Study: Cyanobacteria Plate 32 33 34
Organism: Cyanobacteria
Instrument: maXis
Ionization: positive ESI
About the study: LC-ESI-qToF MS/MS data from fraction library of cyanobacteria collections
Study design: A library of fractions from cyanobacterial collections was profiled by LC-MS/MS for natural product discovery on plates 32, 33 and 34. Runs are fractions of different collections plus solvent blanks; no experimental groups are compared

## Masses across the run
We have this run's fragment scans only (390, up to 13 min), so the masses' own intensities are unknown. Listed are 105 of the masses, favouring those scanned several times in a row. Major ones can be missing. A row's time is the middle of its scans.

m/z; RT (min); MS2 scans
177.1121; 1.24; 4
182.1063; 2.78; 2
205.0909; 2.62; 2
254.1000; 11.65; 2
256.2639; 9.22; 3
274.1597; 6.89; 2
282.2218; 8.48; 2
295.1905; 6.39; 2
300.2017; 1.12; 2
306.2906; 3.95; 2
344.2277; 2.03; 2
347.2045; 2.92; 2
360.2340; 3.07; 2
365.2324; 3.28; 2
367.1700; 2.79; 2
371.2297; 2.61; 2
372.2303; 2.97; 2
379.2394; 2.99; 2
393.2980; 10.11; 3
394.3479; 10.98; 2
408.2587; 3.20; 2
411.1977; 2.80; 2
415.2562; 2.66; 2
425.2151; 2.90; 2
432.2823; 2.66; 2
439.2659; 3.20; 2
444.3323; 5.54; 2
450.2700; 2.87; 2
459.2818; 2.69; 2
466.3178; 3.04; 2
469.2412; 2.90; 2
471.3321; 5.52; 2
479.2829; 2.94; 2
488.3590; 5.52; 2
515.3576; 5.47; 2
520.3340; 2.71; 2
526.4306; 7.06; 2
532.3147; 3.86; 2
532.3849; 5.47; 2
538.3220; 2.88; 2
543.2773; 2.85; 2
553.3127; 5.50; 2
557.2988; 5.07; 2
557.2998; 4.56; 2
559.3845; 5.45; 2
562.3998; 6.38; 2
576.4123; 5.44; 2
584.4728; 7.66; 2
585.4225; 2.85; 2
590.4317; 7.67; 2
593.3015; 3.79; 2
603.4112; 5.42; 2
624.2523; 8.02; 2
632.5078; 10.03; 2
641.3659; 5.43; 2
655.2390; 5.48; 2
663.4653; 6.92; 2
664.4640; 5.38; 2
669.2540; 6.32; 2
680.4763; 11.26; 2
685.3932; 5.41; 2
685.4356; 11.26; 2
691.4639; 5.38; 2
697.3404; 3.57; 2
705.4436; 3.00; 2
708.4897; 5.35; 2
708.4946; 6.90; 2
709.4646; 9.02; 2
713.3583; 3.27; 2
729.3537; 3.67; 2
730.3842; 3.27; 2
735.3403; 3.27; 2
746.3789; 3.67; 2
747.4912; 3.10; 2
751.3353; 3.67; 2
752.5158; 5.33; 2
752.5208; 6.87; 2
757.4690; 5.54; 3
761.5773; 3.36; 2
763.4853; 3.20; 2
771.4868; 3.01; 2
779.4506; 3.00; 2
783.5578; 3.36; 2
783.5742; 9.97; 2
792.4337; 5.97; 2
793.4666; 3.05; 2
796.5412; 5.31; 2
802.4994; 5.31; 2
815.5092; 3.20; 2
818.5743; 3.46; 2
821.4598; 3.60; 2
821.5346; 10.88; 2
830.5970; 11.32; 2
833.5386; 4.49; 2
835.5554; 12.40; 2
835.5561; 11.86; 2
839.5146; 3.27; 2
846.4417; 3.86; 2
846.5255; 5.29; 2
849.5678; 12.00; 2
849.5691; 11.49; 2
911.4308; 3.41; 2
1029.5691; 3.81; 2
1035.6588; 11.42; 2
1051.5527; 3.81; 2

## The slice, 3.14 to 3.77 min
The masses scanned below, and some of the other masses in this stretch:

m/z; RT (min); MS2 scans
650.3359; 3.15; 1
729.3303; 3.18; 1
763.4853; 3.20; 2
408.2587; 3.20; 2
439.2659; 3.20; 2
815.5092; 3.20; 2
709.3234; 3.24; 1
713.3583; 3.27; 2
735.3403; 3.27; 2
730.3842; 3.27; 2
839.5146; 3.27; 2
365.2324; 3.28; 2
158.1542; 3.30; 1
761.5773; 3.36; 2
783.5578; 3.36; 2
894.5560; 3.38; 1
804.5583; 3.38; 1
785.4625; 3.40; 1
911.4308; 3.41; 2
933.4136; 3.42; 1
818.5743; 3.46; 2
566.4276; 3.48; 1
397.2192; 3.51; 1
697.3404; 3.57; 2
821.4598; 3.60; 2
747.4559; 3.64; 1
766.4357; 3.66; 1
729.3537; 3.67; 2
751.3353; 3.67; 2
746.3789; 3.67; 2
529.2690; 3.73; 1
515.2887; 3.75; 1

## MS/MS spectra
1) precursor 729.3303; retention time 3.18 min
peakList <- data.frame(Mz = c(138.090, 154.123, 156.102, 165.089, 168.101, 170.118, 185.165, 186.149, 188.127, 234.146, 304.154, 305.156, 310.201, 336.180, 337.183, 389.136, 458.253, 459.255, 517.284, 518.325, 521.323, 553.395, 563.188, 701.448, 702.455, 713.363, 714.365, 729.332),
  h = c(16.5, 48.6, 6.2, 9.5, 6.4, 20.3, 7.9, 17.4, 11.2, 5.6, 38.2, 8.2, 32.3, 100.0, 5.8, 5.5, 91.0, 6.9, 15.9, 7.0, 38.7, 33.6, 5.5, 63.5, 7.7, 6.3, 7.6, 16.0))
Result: By mass alone: 170.118 C9H16NO2+, 156.102 C8H14NO2+. No confident formula. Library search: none.

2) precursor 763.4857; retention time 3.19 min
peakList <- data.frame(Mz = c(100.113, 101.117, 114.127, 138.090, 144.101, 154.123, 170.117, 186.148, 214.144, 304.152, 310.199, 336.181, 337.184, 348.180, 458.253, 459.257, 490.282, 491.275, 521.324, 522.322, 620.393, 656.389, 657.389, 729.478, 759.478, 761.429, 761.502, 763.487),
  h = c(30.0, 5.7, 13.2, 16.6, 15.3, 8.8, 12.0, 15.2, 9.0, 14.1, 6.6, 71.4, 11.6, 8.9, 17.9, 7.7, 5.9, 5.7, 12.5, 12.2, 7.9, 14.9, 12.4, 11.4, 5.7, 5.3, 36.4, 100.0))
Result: By mass alone: 154.123 C9H16NO+, 114.127 C7H16N+, 100.113 C6H14N+. No confident formula. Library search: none.

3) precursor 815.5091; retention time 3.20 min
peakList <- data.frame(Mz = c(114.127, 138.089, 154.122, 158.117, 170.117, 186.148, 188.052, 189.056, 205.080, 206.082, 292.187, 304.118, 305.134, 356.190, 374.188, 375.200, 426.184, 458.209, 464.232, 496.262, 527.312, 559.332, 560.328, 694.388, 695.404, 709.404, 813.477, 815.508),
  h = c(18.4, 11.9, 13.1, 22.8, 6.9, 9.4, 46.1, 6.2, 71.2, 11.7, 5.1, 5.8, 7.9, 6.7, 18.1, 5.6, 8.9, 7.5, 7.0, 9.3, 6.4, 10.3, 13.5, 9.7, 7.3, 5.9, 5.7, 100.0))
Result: Ion C43H71N6O7S+, likely [M+H]+ of C43H70N6O7S; structure open.
Fragment ions: 815.508: C43H71N6O7S+ (precursor); 695.404: C40H59N2O6S+; 560.328: C29H46N5O4S+; 559.332: C30H47N4O4S+; 496.262: C28H38N3O3S+; 292.187: C12H26N3O5+; 205.080: C11H13N2S+; 186.148: C10H20NO2+; 170.117: C9H16NO2+; 158.117: C8H16NO2+; 154.122: C9H16NO+; 114.127: C7H16N+

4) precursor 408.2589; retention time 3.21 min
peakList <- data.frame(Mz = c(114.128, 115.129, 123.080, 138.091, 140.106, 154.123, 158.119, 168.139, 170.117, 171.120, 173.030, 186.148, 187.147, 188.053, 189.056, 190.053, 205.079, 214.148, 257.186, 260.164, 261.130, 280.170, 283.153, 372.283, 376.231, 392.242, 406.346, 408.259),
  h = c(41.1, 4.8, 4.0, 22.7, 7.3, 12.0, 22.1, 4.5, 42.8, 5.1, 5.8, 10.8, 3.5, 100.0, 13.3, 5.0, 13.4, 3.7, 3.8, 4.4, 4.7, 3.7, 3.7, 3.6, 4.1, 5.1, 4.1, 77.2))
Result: By mass alone: 154.123 C9H16NO+, 114.128 C7H16N+. Ranked ion formulas (unconfirmed): C23H38NO3S+ 0.11. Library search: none.

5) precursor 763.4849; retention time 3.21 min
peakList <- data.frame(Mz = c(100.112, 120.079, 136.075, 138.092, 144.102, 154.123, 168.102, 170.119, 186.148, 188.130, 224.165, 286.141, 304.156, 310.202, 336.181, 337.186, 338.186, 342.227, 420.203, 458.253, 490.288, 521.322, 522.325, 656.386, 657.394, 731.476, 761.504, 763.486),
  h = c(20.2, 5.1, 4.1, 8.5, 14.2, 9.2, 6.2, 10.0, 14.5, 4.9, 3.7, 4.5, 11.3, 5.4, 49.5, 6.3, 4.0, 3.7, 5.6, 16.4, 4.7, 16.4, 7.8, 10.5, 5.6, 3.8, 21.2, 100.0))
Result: By mass alone: 154.123 C9H16NO+, 138.092 C8H12NO+, 100.112 C6H14N+. No confident formula. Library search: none.

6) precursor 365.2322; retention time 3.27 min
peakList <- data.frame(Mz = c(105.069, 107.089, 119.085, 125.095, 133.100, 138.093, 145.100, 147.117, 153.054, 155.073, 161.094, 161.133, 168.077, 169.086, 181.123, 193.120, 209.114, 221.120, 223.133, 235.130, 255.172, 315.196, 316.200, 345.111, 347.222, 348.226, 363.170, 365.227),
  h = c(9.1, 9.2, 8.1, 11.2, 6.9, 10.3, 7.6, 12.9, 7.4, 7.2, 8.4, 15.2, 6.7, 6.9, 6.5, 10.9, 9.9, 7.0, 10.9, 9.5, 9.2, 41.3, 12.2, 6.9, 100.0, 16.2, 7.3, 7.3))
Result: Ion C21H33O5+, likely [M+H]+ of C21H32O5; structure open.
Fragment ions: 347.222: C21H31O4+; 315.196: C20H27O3+; 223.133: C13H19O3+; 181.123: C11H17O2+; 169.086: C9H13O3+; 161.133: C12H17+; 153.054: C8H9O3+; 147.117: C11H15+; 145.100: C11H13+; 125.095: C8H13O+; 119.085: C9H11+; 105.069: C8H9+

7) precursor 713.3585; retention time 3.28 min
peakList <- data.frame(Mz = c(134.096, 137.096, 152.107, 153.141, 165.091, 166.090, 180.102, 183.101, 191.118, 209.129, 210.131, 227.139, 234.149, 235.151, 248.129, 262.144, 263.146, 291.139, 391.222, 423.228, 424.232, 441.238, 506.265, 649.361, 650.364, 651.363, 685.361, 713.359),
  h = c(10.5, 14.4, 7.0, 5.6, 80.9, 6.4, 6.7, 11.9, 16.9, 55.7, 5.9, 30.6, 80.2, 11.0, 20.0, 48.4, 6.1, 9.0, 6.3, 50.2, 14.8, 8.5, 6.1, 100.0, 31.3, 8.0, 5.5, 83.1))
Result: Tentative composition C37H53N4O8S+.
Fragment ions: 713.359: C37H53N4O8S+ (precursor); 685.361: C36H53N4O7S+; 262.144: C15H20NO3+; 248.129: C14H18NO3+; 234.149: C14H20NO2+; 227.139: C11H19N2O3+; 209.129: C11H17N2O2+; 191.118: C11H15N2O+; 183.101: C10H15O3+; 180.102: C10H14NO2+; 166.090: C6H16NO2S+; 165.091: C10H13O2+; 152.107: C9H14NO+; 137.096: C9H13O+; 134.096: C9H12N+

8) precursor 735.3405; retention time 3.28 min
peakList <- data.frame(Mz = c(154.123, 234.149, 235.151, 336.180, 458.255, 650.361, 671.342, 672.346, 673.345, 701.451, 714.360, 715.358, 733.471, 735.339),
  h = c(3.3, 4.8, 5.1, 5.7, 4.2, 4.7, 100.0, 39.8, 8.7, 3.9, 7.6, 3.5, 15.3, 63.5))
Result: Ion C37H52N4NaO8S+, likely [M+Na]+ of C37H52N4O8S; structure open. Another ion of the same compound would help confirm this.
Fragment ions: 735.339: C37H52N4NaO8S+ (precursor); 336.180: C18H26NO5+; 234.149: C14H20NO2+

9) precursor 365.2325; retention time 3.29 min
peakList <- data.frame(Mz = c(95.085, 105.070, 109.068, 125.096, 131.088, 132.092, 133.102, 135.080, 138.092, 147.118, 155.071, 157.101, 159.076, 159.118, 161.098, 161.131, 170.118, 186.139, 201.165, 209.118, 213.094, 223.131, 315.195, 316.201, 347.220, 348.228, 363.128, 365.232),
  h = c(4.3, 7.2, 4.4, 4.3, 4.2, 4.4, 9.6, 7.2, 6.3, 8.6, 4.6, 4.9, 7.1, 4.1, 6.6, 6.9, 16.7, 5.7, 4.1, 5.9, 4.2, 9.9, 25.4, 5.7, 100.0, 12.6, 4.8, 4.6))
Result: Tentative composition C21H33O5+.
Fragment ions: 365.232: C21H33O5+ (precursor); 348.228: C21H32O4+•; 347.220: C21H31O4+; 315.195: C20H27O3+; 209.118: C12H17O3+; 157.101: C12H13+; 155.071: C8H11O3+; 147.118: C11H15+; 135.080: C9H11O+; 125.096: C8H13O+; 105.070: C8H9+; 95.085: C7H11+

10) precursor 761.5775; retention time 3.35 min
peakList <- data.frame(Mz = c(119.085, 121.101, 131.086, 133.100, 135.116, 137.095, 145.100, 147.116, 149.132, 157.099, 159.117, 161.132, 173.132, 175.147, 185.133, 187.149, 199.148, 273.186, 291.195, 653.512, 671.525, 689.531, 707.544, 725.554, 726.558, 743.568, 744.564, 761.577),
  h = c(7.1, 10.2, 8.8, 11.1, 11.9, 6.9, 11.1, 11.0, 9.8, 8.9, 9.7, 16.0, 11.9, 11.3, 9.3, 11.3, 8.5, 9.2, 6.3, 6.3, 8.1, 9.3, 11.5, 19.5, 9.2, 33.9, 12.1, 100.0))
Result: Ion C42H81O11+, likely [M+H]+ of C42H80O11; structure open.
Ranked candidates for C42H80O11 [M+H]+: Caylobolide B, CCCCC(C)C1CC(O)CCCC(O)CC(O)CC(O)CCCC(O)CCCC(O)CCCC(O)CCCC(O)CC(O)CCCC(C)=CC(=O)O1 12%; something else 88%
Fragment ions: 761.577: C42H81O11+ (precursor); 743.568: C42H79O10+; 725.554: C42H77O9+; 707.544: C42H75O8+; 689.531: C42H73O7+; 671.525: C42H71O6+; 291.195: C18H27O3+; 273.186: C18H25O2+; 199.148: C15H19+; 187.149: C14H19+; 185.133: C14H17+; 175.147: C13H19+; 173.132: C13H17+; 161.132: C12H17+; 159.117: C12H15+; 149.132: C11H17+; 147.116: C11H15+; 145.100: C11H13+; 137.095: C9H13O+; 135.116: C10H15+; 133.100: C10H13+; 131.086: C10H11+; 121.101: C9H13+; 119.085: C9H11+

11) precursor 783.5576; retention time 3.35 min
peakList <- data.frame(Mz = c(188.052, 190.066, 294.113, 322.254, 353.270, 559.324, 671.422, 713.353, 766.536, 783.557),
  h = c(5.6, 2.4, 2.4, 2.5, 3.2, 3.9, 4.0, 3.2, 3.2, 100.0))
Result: Comes out with scan 10, and the two masses fit one molecule, C42H80O11, as [M+H]+ there and [M+Na]+ here. The ion is then C42H80NaO11+.

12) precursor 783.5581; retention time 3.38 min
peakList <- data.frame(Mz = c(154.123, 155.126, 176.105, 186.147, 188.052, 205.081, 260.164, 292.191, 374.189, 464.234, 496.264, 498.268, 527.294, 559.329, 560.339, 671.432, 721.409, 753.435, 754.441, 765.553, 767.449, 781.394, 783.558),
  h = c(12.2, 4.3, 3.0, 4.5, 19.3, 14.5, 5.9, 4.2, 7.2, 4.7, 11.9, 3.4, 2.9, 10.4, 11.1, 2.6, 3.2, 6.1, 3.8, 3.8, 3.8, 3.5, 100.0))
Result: Elutes with scan 10, and the two masses fit one molecule, C42H80O11, as [M+H]+ there and [M+Na]+ here. The ion is then C42H80NaO11+.

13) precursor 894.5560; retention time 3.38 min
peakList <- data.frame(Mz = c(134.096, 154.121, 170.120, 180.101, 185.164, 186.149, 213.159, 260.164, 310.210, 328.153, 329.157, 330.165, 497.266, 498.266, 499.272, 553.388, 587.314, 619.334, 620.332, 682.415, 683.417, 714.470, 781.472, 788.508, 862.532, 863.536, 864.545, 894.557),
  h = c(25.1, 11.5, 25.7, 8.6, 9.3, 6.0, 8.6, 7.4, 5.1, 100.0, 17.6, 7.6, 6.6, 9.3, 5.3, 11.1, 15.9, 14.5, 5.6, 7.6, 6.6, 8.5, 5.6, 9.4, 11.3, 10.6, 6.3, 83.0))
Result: Losses from the precursor: CH4O to 862.532. By mass alone: 134.096 C9H12N+. No confident formula. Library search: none.

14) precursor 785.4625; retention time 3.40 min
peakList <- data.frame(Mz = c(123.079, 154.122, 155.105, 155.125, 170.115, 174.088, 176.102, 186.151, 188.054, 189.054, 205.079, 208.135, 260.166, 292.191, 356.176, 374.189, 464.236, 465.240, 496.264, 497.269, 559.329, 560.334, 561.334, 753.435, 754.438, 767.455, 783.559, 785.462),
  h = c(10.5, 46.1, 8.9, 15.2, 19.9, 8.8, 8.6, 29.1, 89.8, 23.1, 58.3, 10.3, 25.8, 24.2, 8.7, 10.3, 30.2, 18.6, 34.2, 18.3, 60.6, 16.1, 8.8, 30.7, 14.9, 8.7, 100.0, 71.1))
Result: Ion C41H65N6O7S+, likely [M+H]+ of C41H64N6O7S; structure open.
Fragment ions: 785.462: C41H65N6O7S+ (precursor); 767.455: C41H63N6O6S+; 753.435: C40H61N6O6S+; 496.264: C28H38N3O3S+; 292.191: C17H26NO3+; 205.079: C11H13N2S+; 188.054: C11H10NS+; 174.088: C6H12N3O3+; 123.079: C6H9N3+•

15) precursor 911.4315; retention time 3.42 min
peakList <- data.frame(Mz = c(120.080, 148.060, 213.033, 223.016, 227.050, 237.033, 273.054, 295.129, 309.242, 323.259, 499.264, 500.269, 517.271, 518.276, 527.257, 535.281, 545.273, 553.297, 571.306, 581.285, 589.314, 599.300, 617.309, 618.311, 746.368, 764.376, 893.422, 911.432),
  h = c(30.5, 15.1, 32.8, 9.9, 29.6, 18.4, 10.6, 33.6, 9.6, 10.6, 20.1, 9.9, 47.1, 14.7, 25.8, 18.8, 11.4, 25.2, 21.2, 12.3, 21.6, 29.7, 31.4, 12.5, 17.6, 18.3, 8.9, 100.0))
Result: Losses from the precursor: H2O to 893.422. By mass alone: 120.080 C8H10N+. Often a marker: 120.080 (phenylalanine immonium); isomers are possible. No confident formula. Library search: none.

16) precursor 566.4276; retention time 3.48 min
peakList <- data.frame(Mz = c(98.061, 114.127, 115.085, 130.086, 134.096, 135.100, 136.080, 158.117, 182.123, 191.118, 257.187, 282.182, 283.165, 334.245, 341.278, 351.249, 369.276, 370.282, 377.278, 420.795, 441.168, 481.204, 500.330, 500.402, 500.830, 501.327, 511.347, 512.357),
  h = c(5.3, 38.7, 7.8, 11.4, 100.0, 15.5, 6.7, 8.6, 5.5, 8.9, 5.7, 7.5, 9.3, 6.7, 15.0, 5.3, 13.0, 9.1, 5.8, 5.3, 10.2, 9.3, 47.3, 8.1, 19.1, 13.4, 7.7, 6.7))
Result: By mass alone: 134.096 C9H12N+, 114.127 C7H16N+, 98.061 C5H8NO+. No confident formula. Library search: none.

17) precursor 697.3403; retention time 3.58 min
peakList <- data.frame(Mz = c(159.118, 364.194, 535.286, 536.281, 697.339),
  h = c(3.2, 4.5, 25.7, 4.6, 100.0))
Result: Tentative composition C33H54NaO14+.
Fragment ions: 697.339: C33H54NaO14+ (precursor); 535.286: C27H44NaO9+; 159.118: C12H15+

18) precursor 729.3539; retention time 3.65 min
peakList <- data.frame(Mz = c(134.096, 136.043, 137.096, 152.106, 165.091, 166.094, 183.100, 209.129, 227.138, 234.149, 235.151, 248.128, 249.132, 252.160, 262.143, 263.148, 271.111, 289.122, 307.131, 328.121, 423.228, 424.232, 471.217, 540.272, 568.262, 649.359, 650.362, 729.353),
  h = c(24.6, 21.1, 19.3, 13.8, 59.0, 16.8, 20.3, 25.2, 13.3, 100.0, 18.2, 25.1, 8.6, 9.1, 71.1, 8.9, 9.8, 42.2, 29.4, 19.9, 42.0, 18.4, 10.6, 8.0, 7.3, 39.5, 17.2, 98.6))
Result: By mass alone: 134.096 C9H12N+. No confident formula. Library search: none.

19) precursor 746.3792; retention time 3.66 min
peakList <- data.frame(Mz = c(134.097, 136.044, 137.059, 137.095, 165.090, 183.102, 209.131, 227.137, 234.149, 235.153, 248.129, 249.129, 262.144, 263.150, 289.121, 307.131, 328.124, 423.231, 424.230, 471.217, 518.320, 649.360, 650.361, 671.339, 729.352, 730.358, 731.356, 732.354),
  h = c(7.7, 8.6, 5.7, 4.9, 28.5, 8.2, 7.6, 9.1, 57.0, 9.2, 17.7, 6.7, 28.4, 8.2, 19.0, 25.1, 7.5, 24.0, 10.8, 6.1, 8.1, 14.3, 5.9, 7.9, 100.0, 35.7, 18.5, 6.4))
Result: Losses from the precursor: NH3 to 729.352. By mass alone: 134.097 C9H12N+. Ranked ion formulas (unconfirmed): C45H52N3O7+ 0.35. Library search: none.

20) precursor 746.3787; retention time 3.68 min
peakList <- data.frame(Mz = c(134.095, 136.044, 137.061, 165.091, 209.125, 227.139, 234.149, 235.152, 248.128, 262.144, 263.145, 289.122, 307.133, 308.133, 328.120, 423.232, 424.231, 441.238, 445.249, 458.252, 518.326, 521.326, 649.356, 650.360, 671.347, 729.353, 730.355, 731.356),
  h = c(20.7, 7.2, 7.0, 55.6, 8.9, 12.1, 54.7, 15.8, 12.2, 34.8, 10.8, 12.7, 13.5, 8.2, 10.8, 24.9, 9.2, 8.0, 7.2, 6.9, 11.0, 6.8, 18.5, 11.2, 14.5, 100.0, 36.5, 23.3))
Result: Losses from the precursor: NH3 to 729.353, C2H5NO2 to 671.347. By mass alone: 137.061 C8H9O2+. Ranked ion formulas (unconfirmed): C43H53N3NaO7+ 0.08. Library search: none.

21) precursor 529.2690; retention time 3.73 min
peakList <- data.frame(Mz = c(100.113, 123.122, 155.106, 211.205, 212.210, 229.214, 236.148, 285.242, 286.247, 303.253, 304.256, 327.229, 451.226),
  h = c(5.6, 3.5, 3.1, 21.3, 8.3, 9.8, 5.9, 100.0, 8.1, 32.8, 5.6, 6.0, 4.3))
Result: Probably SQMG 14:0, C23H44O11S, as [M+H]+. A better scan would help confirm this.
Fragment ions: 303.253: C17H35O4+; 285.242: C17H33O3+; 211.205: C14H27O+

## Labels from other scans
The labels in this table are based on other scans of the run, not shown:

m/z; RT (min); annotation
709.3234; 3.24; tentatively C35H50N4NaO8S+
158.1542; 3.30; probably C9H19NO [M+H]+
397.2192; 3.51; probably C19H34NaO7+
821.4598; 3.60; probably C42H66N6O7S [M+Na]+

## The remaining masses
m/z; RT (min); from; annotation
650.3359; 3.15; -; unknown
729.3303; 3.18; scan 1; unknown
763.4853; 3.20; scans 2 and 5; unknown
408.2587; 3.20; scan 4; unknown
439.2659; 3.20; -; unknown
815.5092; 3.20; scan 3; probably C43H70N6O7S [M+H]+
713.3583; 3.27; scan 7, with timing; probably [M+H]+ of the molecule that gives 735.3403 (C37H52N4O8S)
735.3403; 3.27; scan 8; probably C37H52N4O8S [M+Na]+
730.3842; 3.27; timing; probably [M+NH4]+ of the molecule that gives 735.3403 (C37H52N4O8S)
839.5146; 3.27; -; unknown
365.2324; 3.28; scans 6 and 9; probably C21H32O5 [M+H]+
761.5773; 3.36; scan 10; probably C42H80O11 [M+H]+
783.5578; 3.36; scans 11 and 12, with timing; probably [M+Na]+ of the molecule that gives 761.5773 (C42H80O11)
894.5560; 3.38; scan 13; unknown
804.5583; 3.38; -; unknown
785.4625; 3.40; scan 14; probably C41H64N6O7S [M+H]+
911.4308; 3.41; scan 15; unknown
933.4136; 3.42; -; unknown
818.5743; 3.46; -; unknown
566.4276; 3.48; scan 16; unknown
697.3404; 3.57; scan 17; tentatively C33H54NaO14+
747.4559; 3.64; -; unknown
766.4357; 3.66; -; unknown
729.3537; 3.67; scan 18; unknown
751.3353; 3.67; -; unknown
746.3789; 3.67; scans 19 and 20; unknown
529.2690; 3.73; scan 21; likely SQMG 14:0, C23H44O11S [M+H]+
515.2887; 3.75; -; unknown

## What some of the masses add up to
- At 3.27 min, 3 masses probably come from one molecule, C37H52N4O8S: 735.3403 [M+Na]+, 713.3583 [M+H]+ and 730.3842 [M+NH4]+.
- At 3.36 min, 2 masses probably come from one molecule, C42H80O11: 761.5773 [M+H]+ and 783.5578 [M+Na]+.